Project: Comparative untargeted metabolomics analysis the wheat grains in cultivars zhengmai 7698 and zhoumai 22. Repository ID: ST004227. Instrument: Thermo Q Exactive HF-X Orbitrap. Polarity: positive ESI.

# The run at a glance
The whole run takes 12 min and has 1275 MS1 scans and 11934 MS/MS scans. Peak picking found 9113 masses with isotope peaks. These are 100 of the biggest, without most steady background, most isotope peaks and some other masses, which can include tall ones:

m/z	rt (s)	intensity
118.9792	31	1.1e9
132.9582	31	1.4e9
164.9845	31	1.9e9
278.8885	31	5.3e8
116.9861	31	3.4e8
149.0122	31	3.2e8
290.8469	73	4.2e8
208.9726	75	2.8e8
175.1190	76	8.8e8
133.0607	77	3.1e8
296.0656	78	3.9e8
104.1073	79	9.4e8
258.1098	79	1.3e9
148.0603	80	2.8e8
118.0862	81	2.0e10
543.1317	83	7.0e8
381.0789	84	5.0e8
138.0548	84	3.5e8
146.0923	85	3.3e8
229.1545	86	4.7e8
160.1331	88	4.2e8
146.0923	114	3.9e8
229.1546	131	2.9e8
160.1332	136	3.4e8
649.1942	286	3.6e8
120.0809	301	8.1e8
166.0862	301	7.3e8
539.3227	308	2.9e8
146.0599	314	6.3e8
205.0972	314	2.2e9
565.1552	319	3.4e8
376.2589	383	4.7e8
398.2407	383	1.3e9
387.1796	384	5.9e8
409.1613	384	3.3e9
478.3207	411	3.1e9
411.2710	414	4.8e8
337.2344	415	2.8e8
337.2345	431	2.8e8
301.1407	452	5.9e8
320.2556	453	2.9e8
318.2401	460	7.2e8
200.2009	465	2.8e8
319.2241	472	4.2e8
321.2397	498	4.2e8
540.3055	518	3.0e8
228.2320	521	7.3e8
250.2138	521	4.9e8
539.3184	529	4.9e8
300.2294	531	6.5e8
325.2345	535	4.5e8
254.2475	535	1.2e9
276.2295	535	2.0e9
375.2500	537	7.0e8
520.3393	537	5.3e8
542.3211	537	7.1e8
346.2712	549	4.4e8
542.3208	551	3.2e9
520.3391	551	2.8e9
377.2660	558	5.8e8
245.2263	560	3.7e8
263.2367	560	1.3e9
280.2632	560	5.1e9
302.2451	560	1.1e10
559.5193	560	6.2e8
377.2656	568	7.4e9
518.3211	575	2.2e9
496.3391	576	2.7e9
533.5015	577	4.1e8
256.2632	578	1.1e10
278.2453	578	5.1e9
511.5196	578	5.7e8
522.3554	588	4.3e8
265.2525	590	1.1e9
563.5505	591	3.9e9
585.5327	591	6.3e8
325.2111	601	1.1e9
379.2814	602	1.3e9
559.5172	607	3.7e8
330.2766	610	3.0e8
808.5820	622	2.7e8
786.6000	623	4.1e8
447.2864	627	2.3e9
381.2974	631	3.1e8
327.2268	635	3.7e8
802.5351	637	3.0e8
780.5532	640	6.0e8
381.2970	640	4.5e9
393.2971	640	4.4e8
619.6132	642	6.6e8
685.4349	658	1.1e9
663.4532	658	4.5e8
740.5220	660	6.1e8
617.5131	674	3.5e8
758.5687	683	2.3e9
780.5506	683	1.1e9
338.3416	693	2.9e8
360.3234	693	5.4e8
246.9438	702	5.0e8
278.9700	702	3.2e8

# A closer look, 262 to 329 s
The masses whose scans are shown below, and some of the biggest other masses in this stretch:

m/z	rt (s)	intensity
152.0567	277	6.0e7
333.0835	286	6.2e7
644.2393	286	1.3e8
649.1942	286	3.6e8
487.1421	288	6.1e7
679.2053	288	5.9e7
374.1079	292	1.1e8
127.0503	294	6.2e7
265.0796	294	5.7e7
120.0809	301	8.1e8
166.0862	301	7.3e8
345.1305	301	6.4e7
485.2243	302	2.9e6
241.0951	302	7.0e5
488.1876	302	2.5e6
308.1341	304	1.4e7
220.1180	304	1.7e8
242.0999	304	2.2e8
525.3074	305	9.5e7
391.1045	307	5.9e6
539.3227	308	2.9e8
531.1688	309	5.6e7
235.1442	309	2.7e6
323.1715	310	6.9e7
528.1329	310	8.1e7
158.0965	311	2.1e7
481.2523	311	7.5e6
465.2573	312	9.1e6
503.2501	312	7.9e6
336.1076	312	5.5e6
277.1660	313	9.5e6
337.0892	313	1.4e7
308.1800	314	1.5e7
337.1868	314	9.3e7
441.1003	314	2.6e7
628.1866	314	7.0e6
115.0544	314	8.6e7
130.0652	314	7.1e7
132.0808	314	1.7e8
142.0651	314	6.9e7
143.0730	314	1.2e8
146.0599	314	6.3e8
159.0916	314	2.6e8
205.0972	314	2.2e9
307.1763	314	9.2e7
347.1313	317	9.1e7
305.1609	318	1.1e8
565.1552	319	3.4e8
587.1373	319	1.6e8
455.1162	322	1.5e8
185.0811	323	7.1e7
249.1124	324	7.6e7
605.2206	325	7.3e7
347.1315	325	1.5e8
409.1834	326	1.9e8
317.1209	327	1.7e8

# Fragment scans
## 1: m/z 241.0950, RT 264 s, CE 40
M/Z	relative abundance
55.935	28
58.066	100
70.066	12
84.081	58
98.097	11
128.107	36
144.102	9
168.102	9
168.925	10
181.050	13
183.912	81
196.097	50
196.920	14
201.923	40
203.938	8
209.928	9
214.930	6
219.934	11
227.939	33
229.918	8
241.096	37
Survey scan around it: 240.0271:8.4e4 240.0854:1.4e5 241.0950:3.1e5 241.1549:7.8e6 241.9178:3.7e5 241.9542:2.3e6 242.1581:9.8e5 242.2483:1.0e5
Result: Fragments with one fitting formula: 128.107 C7H14NO+, 98.097 C6H12N+, 84.081 C5H10N+, 70.066 C4H8N+, 58.066 C3H8N+. Possible markers: 84.081 (lysine or pipecolate immonium). The spectrum may be mixed.

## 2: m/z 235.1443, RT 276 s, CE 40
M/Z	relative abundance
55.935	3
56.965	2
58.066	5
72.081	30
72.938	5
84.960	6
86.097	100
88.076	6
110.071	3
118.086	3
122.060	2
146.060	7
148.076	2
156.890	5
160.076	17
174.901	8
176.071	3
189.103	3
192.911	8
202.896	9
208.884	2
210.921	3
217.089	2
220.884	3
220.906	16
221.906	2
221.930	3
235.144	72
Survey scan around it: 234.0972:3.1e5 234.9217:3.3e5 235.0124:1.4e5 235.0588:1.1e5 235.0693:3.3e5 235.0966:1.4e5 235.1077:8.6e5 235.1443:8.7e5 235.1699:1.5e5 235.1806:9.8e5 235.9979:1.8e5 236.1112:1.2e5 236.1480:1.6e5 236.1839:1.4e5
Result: Composition C13H19N2O2+; not identified further. Another ion of the same compound would help confirm this.
Assigned peaks: 58.066: C3H8N+ | 72.081: C4H10N+ | 86.097: C5H12N+ | 88.076: C4H10NO+ | 146.060: C9H8NO+ loss of C4H11NO | 160.076: C10H10NO+ loss of C3H9NO | 235.144: C13H19N2O2+ precursor

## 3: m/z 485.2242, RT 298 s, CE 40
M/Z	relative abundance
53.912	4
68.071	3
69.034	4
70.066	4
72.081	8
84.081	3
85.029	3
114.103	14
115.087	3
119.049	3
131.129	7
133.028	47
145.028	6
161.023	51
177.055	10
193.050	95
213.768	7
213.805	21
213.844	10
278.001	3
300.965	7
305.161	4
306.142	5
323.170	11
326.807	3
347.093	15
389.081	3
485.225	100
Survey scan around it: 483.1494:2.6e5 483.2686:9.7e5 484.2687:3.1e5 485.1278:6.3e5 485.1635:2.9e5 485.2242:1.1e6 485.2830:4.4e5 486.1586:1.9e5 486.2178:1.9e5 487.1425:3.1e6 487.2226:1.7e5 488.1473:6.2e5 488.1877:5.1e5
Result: Ion C21H33N4O9+, likely [M+H]+ of C21H32N4O9; structure open. The spectrum may be mixed.
Assigned peaks: 70.066: C4H8N+ | 72.081: C4H10N+ | 114.103: C5H12N3+ | 131.129: C5H15N4+ | 133.028: C8H5O2+ | 145.028: C9H5O2+ | 161.023: C9H5O3+ | 177.055: C10H9O3+ | 193.050: C10H9O4+ | 485.225: C21H33N4O9+ precursor

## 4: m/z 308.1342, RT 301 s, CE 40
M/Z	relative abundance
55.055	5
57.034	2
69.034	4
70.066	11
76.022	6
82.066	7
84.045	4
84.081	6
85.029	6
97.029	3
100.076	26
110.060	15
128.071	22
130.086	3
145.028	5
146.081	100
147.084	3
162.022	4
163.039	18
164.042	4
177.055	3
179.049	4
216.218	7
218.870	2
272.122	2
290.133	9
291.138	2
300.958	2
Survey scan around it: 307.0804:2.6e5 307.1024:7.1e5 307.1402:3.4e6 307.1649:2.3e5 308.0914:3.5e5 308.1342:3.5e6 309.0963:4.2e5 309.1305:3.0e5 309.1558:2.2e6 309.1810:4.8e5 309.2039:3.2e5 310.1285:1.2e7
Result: Ion C12H22NO8+, likely [M+H]+ of C12H21NO8; structure open.
Assigned peaks: 55.055: C4H7+ | 69.034: C4H5O+ | 70.066: C4H8N+ | 82.066: C5H8N+ | 84.045: C4H6NO+ | 84.081: C5H10N+ | 85.029: C4H5O2+ | 100.076: C5H10NO+ | 110.060: C6H8NO+ | 128.071: C6H10NO2+ | 145.028: C9H5O2+ | 146.081: C6H12NO3+ | 163.039: C9H7O3+

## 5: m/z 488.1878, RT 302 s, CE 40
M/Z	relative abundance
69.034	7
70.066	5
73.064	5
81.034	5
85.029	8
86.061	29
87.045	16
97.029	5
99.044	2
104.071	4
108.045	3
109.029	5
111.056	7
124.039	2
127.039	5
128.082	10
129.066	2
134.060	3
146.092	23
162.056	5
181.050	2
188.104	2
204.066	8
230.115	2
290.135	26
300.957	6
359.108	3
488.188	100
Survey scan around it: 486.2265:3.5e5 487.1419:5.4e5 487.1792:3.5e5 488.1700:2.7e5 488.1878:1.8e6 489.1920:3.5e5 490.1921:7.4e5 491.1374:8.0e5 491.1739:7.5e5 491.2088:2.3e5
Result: Ion C20H30N3O11+, likely [M+H]+ of C20H29N3O11; structure open.
Possible structures for C20H29N3O11 [M+H]+ (probability): COc1cc(C(=O)O)cc(OC)c1OC1OC(COC(=O)CCCN=C(N)N)C(O)C(O)C1O (in silico): 0.21 | other: 0.79
Assigned peaks: 69.034: C4H5O+ | 70.066: C4H8N+ | 81.034: C5H5O+ | 85.029: C4H5O2+ | 86.061: C4H8NO+ | 87.045: C4H7O2+ | 97.029: C5H5O2+ | 99.044: C5H7O2+ | 104.071: C4H10NO2+ | 108.045: C6H6NO+ | 109.029: C6H5O2+ | 111.056: C5H7N2O+ | 124.039: C6H6NO2+ | 127.039: C6H7O3+ | 128.082: C5H10N3O+ | 129.066: C5H9N2O2+ | 134.060: C8H8NO+ | 146.092: C5H12N3O2+ | 162.056: C9H8NO2+ | 181.050: C9H9O4+ | 188.104: C7H14N3O3+ | 204.066: C11H10NO3+ | 230.115: C9H16N3O4+ | 290.135: C11H20N3O6+ | 488.188: C20H30N3O11+ precursor

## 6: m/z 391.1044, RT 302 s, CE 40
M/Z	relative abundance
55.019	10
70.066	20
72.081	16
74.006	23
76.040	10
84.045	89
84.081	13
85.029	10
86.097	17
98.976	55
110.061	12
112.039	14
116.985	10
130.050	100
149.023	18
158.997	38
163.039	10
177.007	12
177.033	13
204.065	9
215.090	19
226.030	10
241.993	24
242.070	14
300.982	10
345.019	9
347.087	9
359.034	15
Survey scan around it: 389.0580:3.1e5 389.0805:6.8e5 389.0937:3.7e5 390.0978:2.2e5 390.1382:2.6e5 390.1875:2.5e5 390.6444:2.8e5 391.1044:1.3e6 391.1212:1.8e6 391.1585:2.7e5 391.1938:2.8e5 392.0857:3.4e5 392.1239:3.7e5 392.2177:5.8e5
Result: Fragments with one fitting formula: 130.050 C5H8NO3+, 112.039 C5H6NO2+, 110.061 C6H8NO+, 86.097 C5H12N+, 85.029 C4H5O2+, 84.081 C5H10N+, 84.045 C4H6NO+, 76.040 C2H6NO2+, 72.081 C4H10N+, 70.066 C4H8N+, 55.019 C3H3O+. Possible markers: 86.097 (leucine or isoleucine immonium), 84.045 (glutamate or glutamine fragment), 70.066 (proline immonium). The spectrum may be mixed.

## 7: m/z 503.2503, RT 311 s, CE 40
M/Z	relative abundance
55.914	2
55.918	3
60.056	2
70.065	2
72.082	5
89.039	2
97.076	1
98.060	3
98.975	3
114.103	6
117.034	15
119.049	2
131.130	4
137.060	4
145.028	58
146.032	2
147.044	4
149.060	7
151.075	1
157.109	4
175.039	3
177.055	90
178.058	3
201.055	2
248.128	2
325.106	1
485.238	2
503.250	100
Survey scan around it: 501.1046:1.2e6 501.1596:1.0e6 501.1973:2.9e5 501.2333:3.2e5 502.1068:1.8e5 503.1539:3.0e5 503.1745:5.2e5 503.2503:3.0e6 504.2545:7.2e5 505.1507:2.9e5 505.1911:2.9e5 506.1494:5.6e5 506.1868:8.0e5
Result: Composition C25H35N4O7+; not identified further.
Assigned peaks: 72.082: C4H10N+ | 114.103: C5H12N3+ | 117.034: C8H5O+ | 131.130: C5H15N4+ | 137.060: C8H9O2+ | 145.028: C9H5O2+ | 147.044: C9H7O2+ | 149.060: C9H9O2+ | 157.109: C6H13N4O+ | 177.055: C10H9O3+ | 503.250: C25H35N4O7+ precursor

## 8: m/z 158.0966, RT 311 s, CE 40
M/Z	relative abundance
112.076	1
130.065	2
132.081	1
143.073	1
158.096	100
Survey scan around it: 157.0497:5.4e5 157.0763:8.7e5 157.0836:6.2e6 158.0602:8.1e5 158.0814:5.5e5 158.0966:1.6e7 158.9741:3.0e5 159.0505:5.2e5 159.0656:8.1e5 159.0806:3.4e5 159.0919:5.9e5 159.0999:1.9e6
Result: Composition C11H12N+; not identified further.
Possible structures for C11H12N [M]+ (probability): 1-ethylquinolin-1-ium, CC[n+]1cccc2ccccc21: 0.13 | other: 0.87
Assigned peaks: 130.065: C9H8N+ loss of C2H4 | 132.081: C9H10N+ loss of C2H2 | 143.073: C10H9N+• | 158.096: C11H12N+ precursor

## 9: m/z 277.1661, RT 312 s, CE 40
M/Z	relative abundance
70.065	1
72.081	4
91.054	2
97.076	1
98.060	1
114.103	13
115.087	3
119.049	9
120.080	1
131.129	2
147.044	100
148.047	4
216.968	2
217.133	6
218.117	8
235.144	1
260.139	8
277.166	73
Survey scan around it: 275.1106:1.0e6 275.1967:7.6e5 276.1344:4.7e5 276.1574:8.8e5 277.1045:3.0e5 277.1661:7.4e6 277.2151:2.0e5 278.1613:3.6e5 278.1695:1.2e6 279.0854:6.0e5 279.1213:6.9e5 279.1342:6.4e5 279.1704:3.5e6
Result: Level 2: Coumaroyl agmatine | C14H20N4O2 | [M+H]+ | NC(N)=NCCCCNC(=O)C=Cc1ccc(O)cc1. (Phenylpropanoids and polyketides > Cinnamic acids and derivatives).
Assigned peaks: 72.081: C4H10N+ | 91.054: C7H7+ benzyl/tropylium | 114.103: C5H12N3+ (piece *CCCCN=C(N)N) | 115.087: C5H11N2O+ | 119.049: C8H7O+ (piece *C=Cc1ccc(O)cc1) | 131.129: C5H15N4+ (piece *NCCCCN=C(N)N) | 147.044: C9H7O2+ coumaroyl acylium | 217.133: C13H17N2O+ loss of CH4N2O | 218.117: C13H16NO2+ (piece *CCCCNC(=O)C=Cc1ccc(O)cc1) | 235.144: C13H19N2O2+ loss of CH2N2 | 260.139: C14H18N3O2+ loss of NH3 | 277.166: C14H21N4O2+ precursor

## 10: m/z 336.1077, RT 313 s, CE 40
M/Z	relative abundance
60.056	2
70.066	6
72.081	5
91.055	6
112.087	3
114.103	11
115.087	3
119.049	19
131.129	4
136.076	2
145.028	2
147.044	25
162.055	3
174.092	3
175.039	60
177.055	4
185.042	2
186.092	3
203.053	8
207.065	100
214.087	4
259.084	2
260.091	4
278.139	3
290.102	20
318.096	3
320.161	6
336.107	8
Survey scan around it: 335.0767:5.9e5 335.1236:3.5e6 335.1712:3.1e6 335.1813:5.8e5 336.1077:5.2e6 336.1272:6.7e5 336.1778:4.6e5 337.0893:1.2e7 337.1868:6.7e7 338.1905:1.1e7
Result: Composition C16H18NO7+; not identified further.
Assigned peaks: 70.066: C4H8N+ | 72.081: C4H10N+ | 91.055: C7H7+ | 119.049: C8H7O+ | 147.044: C9H7O2+ | 175.039: C10H7O3+ | 207.065: C11H11O4+ | 214.087: C13H12NO2+ | 260.091: C14H14NO4+ loss of C2H4O3 | 290.102: C15H16NO5+ loss of CH2O2 | 336.107: C16H18NO7+ precursor

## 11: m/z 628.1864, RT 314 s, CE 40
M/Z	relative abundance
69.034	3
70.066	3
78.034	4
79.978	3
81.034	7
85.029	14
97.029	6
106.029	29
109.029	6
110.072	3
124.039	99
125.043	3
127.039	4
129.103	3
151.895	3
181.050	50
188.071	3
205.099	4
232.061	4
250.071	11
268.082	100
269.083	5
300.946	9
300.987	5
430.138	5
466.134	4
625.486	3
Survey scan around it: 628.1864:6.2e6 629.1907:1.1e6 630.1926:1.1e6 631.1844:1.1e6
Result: Ion C27H34NO16+, likely [M+H]+ of C27H33NO16; structure open.
Assigned peaks: 81.034: C5H5O+ | 85.029: C4H5O2+ | 97.029: C5H5O2+ | 106.029: C6H4NO+ | 109.029: C6H5O2+ | 124.039: C6H6NO2+ | 127.039: C6H7O3+ | 181.050: C9H9O4+ | 250.071: C12H12NO5+ | 268.082: C12H14NO6+ | 466.134: C21H24NO11+

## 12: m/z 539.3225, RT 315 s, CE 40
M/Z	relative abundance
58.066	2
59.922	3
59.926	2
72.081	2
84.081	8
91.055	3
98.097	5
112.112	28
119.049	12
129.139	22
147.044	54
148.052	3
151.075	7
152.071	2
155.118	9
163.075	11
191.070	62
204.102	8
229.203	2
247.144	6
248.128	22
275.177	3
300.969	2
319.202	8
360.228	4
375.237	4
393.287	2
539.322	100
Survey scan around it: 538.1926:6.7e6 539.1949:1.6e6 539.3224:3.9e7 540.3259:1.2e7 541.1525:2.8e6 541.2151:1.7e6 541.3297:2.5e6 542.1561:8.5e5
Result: Ion C30H43N4O5+, likely [M+H]+ of C30H42N4O5; structure open.
Possible structures for C30H42N4O5 [M+H]+ (probability): COc1ccc(C=CC(=O)N2CCCCNCCCNC(c3ccc(O)cc3)CC(=O)NCCC2)cc1OC (in silico): 0.13 | other: 0.87
Assigned peaks: 84.081: C5H10N+ | 91.055: C7H7+ | 98.097: C6H12N+ | 112.112: C7H14N+ | 119.049: C8H7O+ | 129.139: C7H17N2+ | 147.044: C9H7O2+ | 148.052: C7H6N3O+ | 151.075: C9H11O2+ | 155.118: C8H15N2O+ | 163.075: C10H11O2+ | 191.070: C11H11O3+ | 204.102: C12H14NO2+ | 247.144: C14H19N2O2+ | 248.128: C14H18NO3+ | 275.177: C16H23N2O2+ | 319.202: C18H27N2O3+ | 539.322: C30H43N4O5+ precursor

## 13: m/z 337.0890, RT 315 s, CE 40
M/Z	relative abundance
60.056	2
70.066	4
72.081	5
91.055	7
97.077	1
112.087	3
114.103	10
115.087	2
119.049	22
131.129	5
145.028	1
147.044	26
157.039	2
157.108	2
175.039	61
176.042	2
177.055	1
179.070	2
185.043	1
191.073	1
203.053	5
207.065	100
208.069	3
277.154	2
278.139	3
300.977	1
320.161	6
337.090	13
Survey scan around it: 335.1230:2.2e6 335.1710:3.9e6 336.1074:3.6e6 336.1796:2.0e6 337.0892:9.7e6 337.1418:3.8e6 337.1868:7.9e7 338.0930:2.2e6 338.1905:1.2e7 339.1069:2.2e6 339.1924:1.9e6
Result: Best ion formula, uncertain: C14H18NaO8+. The spectrum may be mixed.
Assigned peaks: 91.055: C7H7+ | 119.049: C8H7O+ | 147.044: C9H7O2+ | 175.039: C10H7O3+ | 203.053: C6H12NaO6+ | 207.065: C11H11O4+ | 337.090: C14H18NaO8+ precursor

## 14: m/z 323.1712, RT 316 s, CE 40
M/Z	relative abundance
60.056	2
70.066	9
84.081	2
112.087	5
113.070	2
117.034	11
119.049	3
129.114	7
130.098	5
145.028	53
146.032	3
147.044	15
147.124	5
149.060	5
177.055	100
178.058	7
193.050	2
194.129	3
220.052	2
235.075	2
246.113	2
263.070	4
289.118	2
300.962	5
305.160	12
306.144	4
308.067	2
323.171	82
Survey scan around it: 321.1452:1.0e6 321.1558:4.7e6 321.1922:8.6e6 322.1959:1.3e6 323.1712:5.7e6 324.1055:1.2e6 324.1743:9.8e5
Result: Ion C15H23N4O4+, likely [M+H]+ of C15H22N4O4; structure open. Likely class: Cinnamic acids and derivatives.
Possible structures for C15H22N4O4 [M+H]+ (probability): COc1cc(C=CC(=O)NCCC(O)CNC(=N)N)ccc1O (in silico): 0.11 | COc1cc(C=CC(=O)NCC(O)CCNC(=N)N)ccc1O (in silico): 0.03 | other: 0.86
Assigned peaks: 70.066: C4H8N+ | 112.087: C5H10N3+ | 117.034: C8H5O+ | 129.114: C5H13N4+ | 130.098: C5H12N3O+ | 145.028: C9H5O2+ | 147.044: C9H7O2+ | 147.124: C5H15N4O+ | 149.060: C9H9O2+ | 177.055: C10H9O3+ | 323.171: C15H23N4O4+ precursor

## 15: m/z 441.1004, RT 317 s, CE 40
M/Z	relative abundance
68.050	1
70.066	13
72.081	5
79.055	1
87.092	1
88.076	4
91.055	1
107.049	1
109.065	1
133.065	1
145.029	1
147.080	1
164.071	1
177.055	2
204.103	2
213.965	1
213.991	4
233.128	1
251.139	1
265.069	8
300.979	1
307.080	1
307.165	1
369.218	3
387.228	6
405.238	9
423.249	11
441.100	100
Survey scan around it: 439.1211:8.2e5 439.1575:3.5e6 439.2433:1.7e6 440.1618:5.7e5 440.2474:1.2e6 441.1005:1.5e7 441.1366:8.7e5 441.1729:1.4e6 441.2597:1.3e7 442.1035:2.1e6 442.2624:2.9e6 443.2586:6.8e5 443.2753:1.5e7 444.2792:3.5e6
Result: Losses from the precursor: C6H8O6 to 265.069. Fragments with one fitting formula: 109.065 C7H9O+, 107.049 C7H7O+, 91.055 C7H7+, 88.076 C4H10NO+, 87.092 C4H11N2+, 79.055 C6H7+, 72.081 C4H10N+, 70.066 C4H8N+, 68.050 C4H6N+. Possible markers: 70.066 (proline immonium). The spectrum may be mixed.

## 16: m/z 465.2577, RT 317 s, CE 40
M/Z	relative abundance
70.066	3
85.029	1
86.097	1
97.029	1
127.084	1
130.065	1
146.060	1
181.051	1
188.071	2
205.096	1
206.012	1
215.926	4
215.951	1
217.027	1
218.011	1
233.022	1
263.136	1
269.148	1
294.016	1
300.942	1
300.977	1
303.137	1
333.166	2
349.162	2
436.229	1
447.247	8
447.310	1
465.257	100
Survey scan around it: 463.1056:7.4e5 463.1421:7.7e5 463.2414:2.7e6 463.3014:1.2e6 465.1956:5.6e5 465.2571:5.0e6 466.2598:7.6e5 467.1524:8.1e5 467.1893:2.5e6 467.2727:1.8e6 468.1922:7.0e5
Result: Fragments with one fitting formula: 97.029 C5H5O2+, 86.097 C5H12N+, 85.029 C4H5O2+, 70.066 C4H8N+. Possible markers: 86.097 (leucine or isoleucine immonium), 70.066 (proline immonium).

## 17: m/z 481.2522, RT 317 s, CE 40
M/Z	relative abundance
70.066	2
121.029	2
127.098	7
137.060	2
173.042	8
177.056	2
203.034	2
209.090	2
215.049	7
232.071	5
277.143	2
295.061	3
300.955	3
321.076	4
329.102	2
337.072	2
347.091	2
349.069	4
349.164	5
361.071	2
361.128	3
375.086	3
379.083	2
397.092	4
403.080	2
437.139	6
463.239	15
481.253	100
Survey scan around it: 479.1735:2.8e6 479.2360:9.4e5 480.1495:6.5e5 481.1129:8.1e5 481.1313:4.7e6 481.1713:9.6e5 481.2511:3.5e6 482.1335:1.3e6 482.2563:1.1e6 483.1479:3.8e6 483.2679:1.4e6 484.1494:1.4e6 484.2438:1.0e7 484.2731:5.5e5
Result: Fragments with one fitting formula: 127.098 C5H11N4+, 70.066 C4H8N+. Possible markers: 70.066 (proline immonium). The spectrum may be mixed.

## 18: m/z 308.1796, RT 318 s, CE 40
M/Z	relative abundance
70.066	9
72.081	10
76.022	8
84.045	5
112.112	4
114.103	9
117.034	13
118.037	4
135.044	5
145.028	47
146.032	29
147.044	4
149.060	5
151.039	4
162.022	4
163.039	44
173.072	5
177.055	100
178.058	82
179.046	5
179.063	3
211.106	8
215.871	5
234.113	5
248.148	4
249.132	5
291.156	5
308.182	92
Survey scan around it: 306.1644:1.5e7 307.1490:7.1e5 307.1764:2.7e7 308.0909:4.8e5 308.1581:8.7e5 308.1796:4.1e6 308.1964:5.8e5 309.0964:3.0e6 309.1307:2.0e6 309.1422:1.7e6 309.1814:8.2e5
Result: [M+H]+ of C15H22N4O3; probably Feruloyl agmatine, COc1cc(C=CC(=O)NCCCCNC(=N)N)ccc1O or a near isomer. Likely class: Cinnamic acids and derivatives. The selected precursor is its M+1 isotope peak.

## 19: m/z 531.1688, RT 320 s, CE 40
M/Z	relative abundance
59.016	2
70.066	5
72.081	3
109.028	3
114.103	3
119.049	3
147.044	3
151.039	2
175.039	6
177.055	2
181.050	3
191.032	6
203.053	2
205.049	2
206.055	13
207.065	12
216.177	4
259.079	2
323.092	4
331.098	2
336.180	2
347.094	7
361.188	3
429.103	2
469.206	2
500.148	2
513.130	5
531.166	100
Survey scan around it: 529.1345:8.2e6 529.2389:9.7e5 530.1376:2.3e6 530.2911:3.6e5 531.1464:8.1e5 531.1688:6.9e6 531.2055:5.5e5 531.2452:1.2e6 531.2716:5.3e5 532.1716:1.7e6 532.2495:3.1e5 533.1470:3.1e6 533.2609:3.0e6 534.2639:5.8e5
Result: Losses from the precursor: C12H20O10 to 207.065. Fragments with one fitting formula: 114.103 C5H12N3+, 109.028 C6H5O2+, 72.081 C4H10N+, 70.066 C4H8N+. Possible markers: 70.066 (proline immonium).

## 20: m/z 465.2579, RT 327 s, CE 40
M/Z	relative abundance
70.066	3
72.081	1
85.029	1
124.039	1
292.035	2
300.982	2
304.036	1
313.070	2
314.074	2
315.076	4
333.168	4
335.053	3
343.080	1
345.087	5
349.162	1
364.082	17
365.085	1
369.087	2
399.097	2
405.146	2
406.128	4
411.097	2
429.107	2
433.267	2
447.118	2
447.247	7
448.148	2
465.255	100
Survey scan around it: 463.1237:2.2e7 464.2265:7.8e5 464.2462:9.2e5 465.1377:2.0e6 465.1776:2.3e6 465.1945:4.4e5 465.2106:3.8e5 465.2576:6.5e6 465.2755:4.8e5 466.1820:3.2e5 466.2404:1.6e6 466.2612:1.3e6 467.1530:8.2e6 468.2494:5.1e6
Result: Fragments with one fitting formula: 85.029 C4H5O2+, 72.081 C4H10N+, 70.066 C4H8N+. Possible markers: 70.066 (proline immonium).

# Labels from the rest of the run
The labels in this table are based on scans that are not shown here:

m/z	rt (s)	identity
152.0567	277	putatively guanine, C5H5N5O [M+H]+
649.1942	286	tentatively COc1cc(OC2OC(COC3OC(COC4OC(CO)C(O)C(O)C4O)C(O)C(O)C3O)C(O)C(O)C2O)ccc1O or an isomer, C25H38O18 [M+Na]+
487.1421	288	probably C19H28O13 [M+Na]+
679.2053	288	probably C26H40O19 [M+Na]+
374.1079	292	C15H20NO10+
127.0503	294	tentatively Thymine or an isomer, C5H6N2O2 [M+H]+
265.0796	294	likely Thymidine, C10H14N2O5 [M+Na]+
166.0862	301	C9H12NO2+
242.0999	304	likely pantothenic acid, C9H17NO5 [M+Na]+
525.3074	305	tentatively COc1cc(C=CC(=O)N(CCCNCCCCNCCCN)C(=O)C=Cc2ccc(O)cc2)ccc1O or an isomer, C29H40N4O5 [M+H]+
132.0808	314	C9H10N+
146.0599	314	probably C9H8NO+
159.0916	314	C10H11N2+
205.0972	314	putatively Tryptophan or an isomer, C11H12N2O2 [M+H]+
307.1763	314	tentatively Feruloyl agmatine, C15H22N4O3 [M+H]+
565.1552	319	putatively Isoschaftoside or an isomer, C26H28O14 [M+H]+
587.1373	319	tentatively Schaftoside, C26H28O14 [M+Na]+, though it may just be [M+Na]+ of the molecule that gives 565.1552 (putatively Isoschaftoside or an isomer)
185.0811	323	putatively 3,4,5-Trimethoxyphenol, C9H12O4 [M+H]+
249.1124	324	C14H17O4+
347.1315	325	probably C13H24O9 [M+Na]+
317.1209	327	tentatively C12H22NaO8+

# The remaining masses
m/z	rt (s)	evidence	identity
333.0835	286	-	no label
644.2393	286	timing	probably [M+NH4]+ of the molecule that gives 649.1942 (C25H38O18)
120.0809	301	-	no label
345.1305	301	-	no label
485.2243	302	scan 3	probably C21H32N4O9 [M+H]+ (the spectrum may be mixed)
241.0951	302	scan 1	no label
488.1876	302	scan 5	probably C20H29N3O11 [M+H]+
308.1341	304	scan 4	probably C12H21NO8 [M+H]+
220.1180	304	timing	probably [M+H]+ of the molecule that gives 242.0999 (likely pantothenic acid)
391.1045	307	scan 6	no label
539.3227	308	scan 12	probably C30H42N4O5 [M+H]+
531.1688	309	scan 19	no label
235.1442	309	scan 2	probably C13H19N2O2+
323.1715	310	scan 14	probably C15H22N4O4 [M+H]+
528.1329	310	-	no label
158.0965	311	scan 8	C11H12N+
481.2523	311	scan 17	no label
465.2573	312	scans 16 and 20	no label
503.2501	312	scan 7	C25H35N4O7+
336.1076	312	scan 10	C16H18NO7+
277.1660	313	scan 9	putatively Coumaroyl agmatine, C14H20N4O2 [M+H]+
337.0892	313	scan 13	tentatively C14H18NaO8+ (the spectrum may be mixed)
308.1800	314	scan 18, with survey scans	probably an isotope peak of 307.1763
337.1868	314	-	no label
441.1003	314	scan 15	no label
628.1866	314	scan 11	probably C27H33NO16 [M+H]+
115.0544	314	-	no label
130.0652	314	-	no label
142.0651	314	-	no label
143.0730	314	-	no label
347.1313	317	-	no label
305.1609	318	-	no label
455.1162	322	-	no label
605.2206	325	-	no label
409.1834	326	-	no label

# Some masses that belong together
- At 286 s, 2 masses probably come from one molecule, tentatively COc1cc(OC2OC(COC3OC(COC4OC(CO)C(O)C(O)C4O)C(O)C(O)C3O)C(O)C(O)C2O)ccc1O or an isomer (C25H38O18): 649.1942 [M+Na]+ and 644.2393 [M+NH4]+.
- At 304 s, 2 masses probably come from one molecule, likely pantothenic acid (C9H17NO5): 242.0999 [M+Na]+ and 220.1180 [M+H]+.